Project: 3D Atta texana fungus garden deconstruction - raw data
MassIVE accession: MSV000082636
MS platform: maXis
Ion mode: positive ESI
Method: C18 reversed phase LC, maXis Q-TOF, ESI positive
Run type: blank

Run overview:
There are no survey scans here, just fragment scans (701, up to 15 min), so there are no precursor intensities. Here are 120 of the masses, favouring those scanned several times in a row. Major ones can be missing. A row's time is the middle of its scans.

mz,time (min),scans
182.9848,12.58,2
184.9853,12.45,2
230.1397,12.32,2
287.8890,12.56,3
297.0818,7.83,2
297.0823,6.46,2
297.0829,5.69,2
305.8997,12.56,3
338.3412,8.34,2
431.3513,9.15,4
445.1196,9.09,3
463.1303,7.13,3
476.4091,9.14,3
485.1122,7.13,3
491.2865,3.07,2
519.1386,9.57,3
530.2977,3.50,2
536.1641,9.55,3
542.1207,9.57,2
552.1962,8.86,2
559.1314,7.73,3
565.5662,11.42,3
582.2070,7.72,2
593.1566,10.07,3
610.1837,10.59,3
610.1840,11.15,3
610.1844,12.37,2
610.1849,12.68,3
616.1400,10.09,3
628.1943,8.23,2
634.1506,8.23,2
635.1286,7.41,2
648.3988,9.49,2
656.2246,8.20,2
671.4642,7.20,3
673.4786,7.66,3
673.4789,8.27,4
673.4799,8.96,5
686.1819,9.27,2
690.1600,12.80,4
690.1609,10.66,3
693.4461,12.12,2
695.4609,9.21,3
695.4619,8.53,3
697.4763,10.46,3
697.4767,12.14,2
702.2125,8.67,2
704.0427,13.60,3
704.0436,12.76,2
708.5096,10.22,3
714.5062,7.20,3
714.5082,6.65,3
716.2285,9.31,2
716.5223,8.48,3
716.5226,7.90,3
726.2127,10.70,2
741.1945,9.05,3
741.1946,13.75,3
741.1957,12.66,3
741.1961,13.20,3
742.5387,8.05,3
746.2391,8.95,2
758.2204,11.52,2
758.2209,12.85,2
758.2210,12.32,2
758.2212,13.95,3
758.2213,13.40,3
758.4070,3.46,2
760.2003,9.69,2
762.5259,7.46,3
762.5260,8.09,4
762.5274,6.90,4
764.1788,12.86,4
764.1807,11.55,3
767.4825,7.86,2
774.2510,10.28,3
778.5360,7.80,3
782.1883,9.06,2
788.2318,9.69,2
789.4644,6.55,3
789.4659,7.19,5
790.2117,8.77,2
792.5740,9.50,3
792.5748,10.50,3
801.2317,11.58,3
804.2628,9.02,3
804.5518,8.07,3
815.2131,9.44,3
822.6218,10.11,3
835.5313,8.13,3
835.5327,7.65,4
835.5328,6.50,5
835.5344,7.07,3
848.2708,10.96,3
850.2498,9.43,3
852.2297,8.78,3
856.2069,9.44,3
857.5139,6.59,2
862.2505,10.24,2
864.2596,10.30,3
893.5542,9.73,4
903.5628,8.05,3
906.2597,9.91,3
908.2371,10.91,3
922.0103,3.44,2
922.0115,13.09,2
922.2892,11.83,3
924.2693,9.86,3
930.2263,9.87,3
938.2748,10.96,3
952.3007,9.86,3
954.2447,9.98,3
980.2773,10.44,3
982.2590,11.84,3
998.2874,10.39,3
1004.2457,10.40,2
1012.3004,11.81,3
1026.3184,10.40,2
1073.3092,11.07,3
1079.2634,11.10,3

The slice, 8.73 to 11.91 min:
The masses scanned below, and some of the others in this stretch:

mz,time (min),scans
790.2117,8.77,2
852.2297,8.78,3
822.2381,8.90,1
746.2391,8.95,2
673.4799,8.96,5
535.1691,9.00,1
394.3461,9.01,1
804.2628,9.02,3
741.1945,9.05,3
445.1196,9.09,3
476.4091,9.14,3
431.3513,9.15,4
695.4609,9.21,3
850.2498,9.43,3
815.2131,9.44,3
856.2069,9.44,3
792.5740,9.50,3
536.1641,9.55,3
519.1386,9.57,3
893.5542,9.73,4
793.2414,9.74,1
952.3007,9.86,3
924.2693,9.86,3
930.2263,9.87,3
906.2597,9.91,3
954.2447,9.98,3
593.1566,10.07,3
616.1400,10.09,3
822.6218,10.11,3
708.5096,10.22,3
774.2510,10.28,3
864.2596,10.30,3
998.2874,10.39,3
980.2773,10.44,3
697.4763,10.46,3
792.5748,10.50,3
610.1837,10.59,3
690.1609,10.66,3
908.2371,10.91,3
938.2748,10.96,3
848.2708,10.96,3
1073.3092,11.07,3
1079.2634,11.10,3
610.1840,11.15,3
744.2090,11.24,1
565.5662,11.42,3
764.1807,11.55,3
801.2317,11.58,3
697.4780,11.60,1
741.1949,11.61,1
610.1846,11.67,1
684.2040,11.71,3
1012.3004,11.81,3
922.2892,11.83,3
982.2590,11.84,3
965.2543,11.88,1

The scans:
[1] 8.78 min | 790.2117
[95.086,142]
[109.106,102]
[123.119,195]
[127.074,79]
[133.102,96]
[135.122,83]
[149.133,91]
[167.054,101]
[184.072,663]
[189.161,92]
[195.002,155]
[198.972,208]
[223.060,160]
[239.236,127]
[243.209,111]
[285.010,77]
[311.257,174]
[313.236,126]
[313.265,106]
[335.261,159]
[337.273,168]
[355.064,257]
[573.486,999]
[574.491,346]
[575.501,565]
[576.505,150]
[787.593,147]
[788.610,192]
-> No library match. Formula: undetermined. By mass alone: 149.133 C11H17+, 95.086 C7H11+.

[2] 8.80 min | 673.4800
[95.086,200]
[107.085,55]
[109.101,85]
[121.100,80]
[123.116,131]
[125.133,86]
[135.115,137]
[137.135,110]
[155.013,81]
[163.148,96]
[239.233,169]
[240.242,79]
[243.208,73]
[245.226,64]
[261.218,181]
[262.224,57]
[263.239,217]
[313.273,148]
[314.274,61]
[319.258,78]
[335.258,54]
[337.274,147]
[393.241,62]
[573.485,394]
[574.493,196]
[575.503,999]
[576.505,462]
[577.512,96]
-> C37H70O8P+; most likely C37H69O8P as [M+H]+. No structure assigned. Confidence 0.93. Class: Glycerophospholipids.
Peaks:
- m/z 575.503 C37H67O4+
- m/z 574.493 C37H66O4+•
- m/z 573.485 C37H65O4+
- m/z 393.241 C19H38O6P+
- m/z 337.274 C21H37O3+
- m/z 335.258 C21H35O3+
- m/z 313.273 C19H37O3+
- m/z 245.226 C18H29+
- m/z 163.148 C12H19+
- m/z 125.133 C9H17+
- m/z 123.116 C9H15+
- m/z 121.100 C9H13+
- m/z 109.101 C8H13+
- m/z 107.085 C8H11+
- m/z 95.086 C7H11+

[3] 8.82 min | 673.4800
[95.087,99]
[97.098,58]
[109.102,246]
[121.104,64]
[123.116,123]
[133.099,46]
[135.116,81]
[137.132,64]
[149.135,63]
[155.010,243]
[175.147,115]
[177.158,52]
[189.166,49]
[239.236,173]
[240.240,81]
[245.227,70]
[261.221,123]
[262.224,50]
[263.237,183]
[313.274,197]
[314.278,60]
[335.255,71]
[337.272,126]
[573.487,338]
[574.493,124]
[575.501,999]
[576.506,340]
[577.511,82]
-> C37H70O8P+; most likely C37H69O8P as [M+H]+. No structure assigned. Confidence 0.94. Class: Glycerophospholipids.
Peaks:
- m/z 575.501 C37H67O4+
- m/z 574.493 C37H66O4+•
- m/z 573.487 C37H65O4+
- m/z 337.272 C21H37O3+
- m/z 313.274 C19H37O3+
- m/z 263.237 C18H31O+
- m/z 261.221 C18H29O+
- m/z 245.227 C18H29+
- m/z 239.236 C16H31O+
- m/z 175.147 C13H19+
- m/z 155.010 C3H8O5P+
- m/z 137.132 C10H17+
- m/z 135.116 C10H15+
- m/z 123.116 C9H15+
- m/z 109.102 C8H13+

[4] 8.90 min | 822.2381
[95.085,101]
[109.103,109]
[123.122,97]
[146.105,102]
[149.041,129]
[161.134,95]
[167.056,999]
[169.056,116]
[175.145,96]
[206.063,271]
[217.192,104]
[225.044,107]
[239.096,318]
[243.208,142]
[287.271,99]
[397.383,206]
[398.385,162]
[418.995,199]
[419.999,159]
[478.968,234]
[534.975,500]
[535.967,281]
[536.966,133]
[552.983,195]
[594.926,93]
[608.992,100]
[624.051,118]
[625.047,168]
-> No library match. Formula: undetermined. By mass alone: 95.085 C7H11+.

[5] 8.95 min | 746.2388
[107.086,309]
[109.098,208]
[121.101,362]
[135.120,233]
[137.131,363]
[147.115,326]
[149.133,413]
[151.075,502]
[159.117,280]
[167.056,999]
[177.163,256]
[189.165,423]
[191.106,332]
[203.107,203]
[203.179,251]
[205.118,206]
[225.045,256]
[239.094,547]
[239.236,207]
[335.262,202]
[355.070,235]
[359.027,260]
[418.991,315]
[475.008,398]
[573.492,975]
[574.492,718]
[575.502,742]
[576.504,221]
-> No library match. Formula: undetermined. By mass alone: 159.117 C12H15+, 149.133 C11H17+, 121.101 C9H13+, 107.086 C8H11+.

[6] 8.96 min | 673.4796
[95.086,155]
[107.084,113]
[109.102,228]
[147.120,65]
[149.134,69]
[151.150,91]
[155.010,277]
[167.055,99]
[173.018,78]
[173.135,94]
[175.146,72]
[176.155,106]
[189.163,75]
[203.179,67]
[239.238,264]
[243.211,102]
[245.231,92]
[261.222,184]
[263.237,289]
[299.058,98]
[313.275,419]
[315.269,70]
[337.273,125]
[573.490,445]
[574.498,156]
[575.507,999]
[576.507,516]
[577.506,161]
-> Composition C37H70O8P+; not identified further. Confidence 1.00. Class: Glycerophospholipids.
Peaks:
- m/z 574.498 C37H66O4+•
- m/z 573.490 C37H65O4+
- m/z 337.273 C21H37O3+
- m/z 315.269 C22H35O+
- m/z 313.275 C19H37O3+
- m/z 263.237 C18H31O+
- m/z 261.222 C18H29O+
- m/z 243.211 C18H27+
- m/z 239.238 C16H31O+
- m/z 203.179 C15H23+
- m/z 189.163 C14H21+
- m/z 176.155 C13H20+•
- m/z 155.010 C3H8O5P+
- m/z 109.102 C8H13+
- m/z 95.086 C7H11+

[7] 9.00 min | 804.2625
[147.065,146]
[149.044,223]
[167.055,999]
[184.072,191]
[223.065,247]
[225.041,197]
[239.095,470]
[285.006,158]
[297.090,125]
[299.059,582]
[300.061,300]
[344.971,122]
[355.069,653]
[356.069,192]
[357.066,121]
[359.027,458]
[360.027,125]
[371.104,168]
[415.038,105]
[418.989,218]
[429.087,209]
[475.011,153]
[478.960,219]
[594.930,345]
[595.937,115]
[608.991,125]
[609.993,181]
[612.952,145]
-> Reads as siloxane background ion. A better scan would help confirm this. Confidence 0.93.

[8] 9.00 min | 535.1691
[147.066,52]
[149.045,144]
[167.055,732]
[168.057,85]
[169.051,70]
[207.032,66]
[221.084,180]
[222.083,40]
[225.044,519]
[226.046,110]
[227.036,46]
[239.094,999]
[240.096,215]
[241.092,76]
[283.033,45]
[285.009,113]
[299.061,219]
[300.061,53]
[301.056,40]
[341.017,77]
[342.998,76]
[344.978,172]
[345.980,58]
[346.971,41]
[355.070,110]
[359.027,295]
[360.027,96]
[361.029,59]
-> Reads as siloxane background ion. Confidence 0.95.

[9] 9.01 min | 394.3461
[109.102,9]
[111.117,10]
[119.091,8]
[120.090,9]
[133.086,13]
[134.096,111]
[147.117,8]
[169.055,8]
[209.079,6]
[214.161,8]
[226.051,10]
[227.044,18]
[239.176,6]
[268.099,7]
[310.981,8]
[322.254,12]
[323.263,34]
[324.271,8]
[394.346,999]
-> [M+H]+ of C28H43N, probably DODPA, CC(C)(C)CC(C)(C)c1ccc(Nc2ccc(C(C)(C)CC(C)(C)C)cc2)cc1. Confidence 0.81. Class: Benzene and substituted derivatives.
Peaks:
- m/z 394.346 precursor
- m/z 322.254 C23H32N+ (piece *C(C)(C)c1ccc(Nc2ccc(C(C)(C)CC(C)(C)C)cc2)cc1)
- m/z 147.117 C11H15+
- m/z 134.096 C9H12N+
- m/z 111.117 C8H15+
Possible structures for C28H43N [M+H]+ (probability):
- DODPA, CC(C)(C)CC(C)(C)c1ccc(Nc2ccc(C(C)(C)CC(C)(C)C)cc2)cc1 (81%)
- CCC(C)CC(C)(C)c1ccc(Nc2ccc(C(C)(C)CC(C)(C)C)cc2)cc1 (4%)
- not listed (15%)

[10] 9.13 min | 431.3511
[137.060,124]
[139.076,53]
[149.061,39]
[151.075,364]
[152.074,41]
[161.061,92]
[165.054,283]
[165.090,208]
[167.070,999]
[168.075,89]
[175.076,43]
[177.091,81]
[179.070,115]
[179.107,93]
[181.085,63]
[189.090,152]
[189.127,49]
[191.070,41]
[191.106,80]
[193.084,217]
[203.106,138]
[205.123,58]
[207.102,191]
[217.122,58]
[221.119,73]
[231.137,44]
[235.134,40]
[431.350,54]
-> Best ion formula, uncertain: C28H47O3+. Confidence 0.72.
Peaks:
- m/z 431.350 precursor
- m/z 231.137 C15H19O2+
- m/z 217.122 C14H17O2+
- m/z 207.102 C12H15O3+
- m/z 205.123 C13H17O2+
- m/z 203.106 C13H15O2+
- m/z 191.106 C12H15O2+
- m/z 191.070 C11H11O3+
- m/z 189.127 C13H17O+
- m/z 189.090 C12H13O2+
- m/z 179.107 C11H15O2+
- m/z 179.070 C10H11O3+
- m/z 177.091 C11H13O2+
- m/z 167.070 C9H11O3+
- m/z 165.090 C10H13O2+
- m/z 165.054 C9H9O3+
- m/z 151.075 C9H11O2+
- m/z 139.076 C8H11O2+
- m/z 137.060 C8H9O2+

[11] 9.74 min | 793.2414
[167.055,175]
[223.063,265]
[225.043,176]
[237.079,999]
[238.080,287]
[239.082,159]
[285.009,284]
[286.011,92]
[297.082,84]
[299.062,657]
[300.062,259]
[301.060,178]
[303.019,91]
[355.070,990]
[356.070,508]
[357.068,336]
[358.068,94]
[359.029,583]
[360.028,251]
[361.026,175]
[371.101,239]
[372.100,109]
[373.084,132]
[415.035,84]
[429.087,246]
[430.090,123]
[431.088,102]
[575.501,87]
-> Reads as siloxane background ion. Confidence 0.95.

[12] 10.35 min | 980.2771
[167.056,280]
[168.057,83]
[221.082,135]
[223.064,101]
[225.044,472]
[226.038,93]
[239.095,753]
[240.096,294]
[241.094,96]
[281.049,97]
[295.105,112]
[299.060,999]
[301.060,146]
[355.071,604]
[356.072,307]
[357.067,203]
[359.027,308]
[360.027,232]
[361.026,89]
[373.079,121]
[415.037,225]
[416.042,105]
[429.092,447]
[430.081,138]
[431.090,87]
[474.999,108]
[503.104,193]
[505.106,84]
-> Reads as siloxane background ion. Confidence 0.95.

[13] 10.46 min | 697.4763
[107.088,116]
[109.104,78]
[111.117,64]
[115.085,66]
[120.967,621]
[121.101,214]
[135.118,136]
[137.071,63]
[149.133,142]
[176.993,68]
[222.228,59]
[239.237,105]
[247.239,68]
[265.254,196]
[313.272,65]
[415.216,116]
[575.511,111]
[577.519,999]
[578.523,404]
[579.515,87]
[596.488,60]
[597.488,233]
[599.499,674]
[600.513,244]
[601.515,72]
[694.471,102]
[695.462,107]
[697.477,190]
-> C37H71NaO8P+; most likely C37H71O8P as [M+Na]+. No structure assigned. Confidence 0.93. Class: Glycerophospholipids.
Peaks:
- m/z 697.477 precursor
- m/z 599.499 C37H68NaO4+
- m/z 577.519 C35H70NaO4+
- m/z 239.237 C16H31O+
- m/z 176.993 C3H7NaO5P+
- m/z 149.133 C11H17+
- m/z 121.101 C9H13+
- m/z 111.117 C8H15+

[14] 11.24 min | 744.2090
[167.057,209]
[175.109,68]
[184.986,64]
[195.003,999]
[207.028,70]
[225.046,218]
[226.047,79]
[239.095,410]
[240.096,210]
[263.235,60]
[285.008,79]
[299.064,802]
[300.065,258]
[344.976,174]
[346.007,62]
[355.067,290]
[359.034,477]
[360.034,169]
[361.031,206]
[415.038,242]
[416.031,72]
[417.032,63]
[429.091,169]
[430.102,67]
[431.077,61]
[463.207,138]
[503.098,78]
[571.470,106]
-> Reads as siloxane background ion. Confidence 0.95.

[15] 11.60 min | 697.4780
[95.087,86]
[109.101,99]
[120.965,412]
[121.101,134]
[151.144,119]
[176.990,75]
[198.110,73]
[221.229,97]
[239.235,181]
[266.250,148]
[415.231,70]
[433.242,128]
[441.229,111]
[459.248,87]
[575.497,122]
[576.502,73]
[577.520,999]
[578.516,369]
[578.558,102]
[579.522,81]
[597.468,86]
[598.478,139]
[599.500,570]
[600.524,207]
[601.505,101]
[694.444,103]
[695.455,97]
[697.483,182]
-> Best ion formula, uncertain: C37H71NaO8P+.

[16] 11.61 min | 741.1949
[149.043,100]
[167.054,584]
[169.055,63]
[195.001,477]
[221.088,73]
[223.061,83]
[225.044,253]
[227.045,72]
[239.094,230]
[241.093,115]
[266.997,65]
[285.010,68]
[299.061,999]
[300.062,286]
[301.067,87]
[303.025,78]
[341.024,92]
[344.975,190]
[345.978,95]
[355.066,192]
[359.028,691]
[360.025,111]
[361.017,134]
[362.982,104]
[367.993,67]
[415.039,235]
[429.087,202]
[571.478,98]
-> Reads as siloxane background ion. A better scan would help confirm this. Confidence 0.93.

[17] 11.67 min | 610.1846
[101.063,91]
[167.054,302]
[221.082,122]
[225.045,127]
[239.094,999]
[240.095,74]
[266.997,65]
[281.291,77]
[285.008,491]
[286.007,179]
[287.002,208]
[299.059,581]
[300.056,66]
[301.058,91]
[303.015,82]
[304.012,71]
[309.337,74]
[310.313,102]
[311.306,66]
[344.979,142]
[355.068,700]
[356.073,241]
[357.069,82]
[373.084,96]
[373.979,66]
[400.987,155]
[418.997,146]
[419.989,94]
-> Reads as siloxane background ion. A better scan would help confirm this. Confidence 0.93.

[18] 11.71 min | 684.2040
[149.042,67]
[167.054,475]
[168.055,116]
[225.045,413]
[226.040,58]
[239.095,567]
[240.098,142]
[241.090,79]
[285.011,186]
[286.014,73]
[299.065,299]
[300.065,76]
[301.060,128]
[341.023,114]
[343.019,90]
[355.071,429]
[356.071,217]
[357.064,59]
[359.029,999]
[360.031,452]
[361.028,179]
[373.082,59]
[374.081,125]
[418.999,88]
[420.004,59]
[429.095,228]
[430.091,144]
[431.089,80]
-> Reads as siloxane background ion. Confidence 0.95.

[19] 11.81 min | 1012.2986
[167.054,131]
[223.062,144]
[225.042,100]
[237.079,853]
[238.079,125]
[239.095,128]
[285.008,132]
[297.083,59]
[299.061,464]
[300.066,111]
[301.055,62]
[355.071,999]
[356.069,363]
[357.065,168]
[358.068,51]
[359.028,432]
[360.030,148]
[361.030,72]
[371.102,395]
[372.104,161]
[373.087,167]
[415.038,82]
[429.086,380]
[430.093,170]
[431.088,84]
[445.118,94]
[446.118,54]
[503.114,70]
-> Reads as siloxane background ion. Confidence 0.95.

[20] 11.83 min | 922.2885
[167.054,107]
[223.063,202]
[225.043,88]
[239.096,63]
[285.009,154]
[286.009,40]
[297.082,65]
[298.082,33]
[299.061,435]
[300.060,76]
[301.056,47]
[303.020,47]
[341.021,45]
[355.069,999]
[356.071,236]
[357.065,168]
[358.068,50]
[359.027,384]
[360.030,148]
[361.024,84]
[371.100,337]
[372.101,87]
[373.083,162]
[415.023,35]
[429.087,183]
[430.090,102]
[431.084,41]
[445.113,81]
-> Reads as siloxane background ion. Confidence 0.95.

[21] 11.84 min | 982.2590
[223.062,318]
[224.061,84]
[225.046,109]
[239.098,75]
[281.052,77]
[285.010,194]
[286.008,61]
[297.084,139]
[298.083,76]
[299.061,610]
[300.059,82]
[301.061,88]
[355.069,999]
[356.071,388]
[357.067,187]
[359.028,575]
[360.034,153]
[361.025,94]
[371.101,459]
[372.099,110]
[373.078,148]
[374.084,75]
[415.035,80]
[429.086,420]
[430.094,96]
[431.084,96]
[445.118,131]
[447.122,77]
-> Reads as siloxane background ion. Confidence 0.95.

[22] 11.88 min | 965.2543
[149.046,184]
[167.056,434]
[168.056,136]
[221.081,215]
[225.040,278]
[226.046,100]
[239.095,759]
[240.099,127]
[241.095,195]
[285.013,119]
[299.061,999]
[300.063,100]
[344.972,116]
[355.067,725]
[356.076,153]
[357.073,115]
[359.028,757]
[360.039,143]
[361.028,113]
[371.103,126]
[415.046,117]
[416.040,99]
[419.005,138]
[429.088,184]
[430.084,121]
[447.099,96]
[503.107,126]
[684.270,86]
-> Reads as siloxane background ion. Confidence 0.95.

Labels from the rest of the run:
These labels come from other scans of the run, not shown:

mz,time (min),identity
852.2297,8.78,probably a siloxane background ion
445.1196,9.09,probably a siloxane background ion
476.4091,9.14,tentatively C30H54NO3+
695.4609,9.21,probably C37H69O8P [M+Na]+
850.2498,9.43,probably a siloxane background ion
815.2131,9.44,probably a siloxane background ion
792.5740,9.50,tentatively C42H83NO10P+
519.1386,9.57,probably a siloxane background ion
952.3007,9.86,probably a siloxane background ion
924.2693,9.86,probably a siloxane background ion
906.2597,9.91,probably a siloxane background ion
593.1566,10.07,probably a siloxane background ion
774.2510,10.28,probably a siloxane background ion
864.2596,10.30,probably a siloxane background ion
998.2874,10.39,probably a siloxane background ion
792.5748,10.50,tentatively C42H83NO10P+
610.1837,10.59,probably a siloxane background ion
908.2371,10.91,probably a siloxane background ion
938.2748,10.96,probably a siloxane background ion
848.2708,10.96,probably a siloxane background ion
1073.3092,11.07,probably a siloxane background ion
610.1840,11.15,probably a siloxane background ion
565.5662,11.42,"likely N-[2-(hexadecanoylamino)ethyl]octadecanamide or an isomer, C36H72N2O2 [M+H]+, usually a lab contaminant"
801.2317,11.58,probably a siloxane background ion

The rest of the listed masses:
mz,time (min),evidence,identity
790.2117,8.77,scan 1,not assigned
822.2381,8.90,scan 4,not assigned
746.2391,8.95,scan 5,not assigned
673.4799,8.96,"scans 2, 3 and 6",probably C37H69O8P [M+H]+
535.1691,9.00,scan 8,probably a siloxane background ion
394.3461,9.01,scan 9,"likely DODPA, C28H43N [M+H]+, usually a lab contaminant"
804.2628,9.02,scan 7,probably a siloxane background ion
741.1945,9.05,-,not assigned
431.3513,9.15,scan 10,tentatively C28H47O3+
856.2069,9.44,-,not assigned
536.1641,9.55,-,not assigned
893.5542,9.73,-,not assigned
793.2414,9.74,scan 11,probably a siloxane background ion
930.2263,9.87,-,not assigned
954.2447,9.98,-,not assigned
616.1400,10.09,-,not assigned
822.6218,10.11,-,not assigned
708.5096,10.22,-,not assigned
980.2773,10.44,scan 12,probably a siloxane background ion
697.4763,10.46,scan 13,probably C37H71O8P [M+Na]+
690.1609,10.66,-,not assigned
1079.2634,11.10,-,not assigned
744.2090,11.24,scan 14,probably a siloxane background ion
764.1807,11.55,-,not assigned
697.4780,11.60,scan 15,tentatively C37H71NaO8P+
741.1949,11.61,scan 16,probably a siloxane background ion
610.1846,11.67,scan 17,probably a siloxane background ion
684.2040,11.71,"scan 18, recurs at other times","probably a siloxane background ion (perhaps background, or a peak's tail)"
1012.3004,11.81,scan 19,probably a siloxane background ion
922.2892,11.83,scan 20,probably a siloxane background ion
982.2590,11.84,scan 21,probably a siloxane background ion
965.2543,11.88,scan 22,probably a siloxane background ion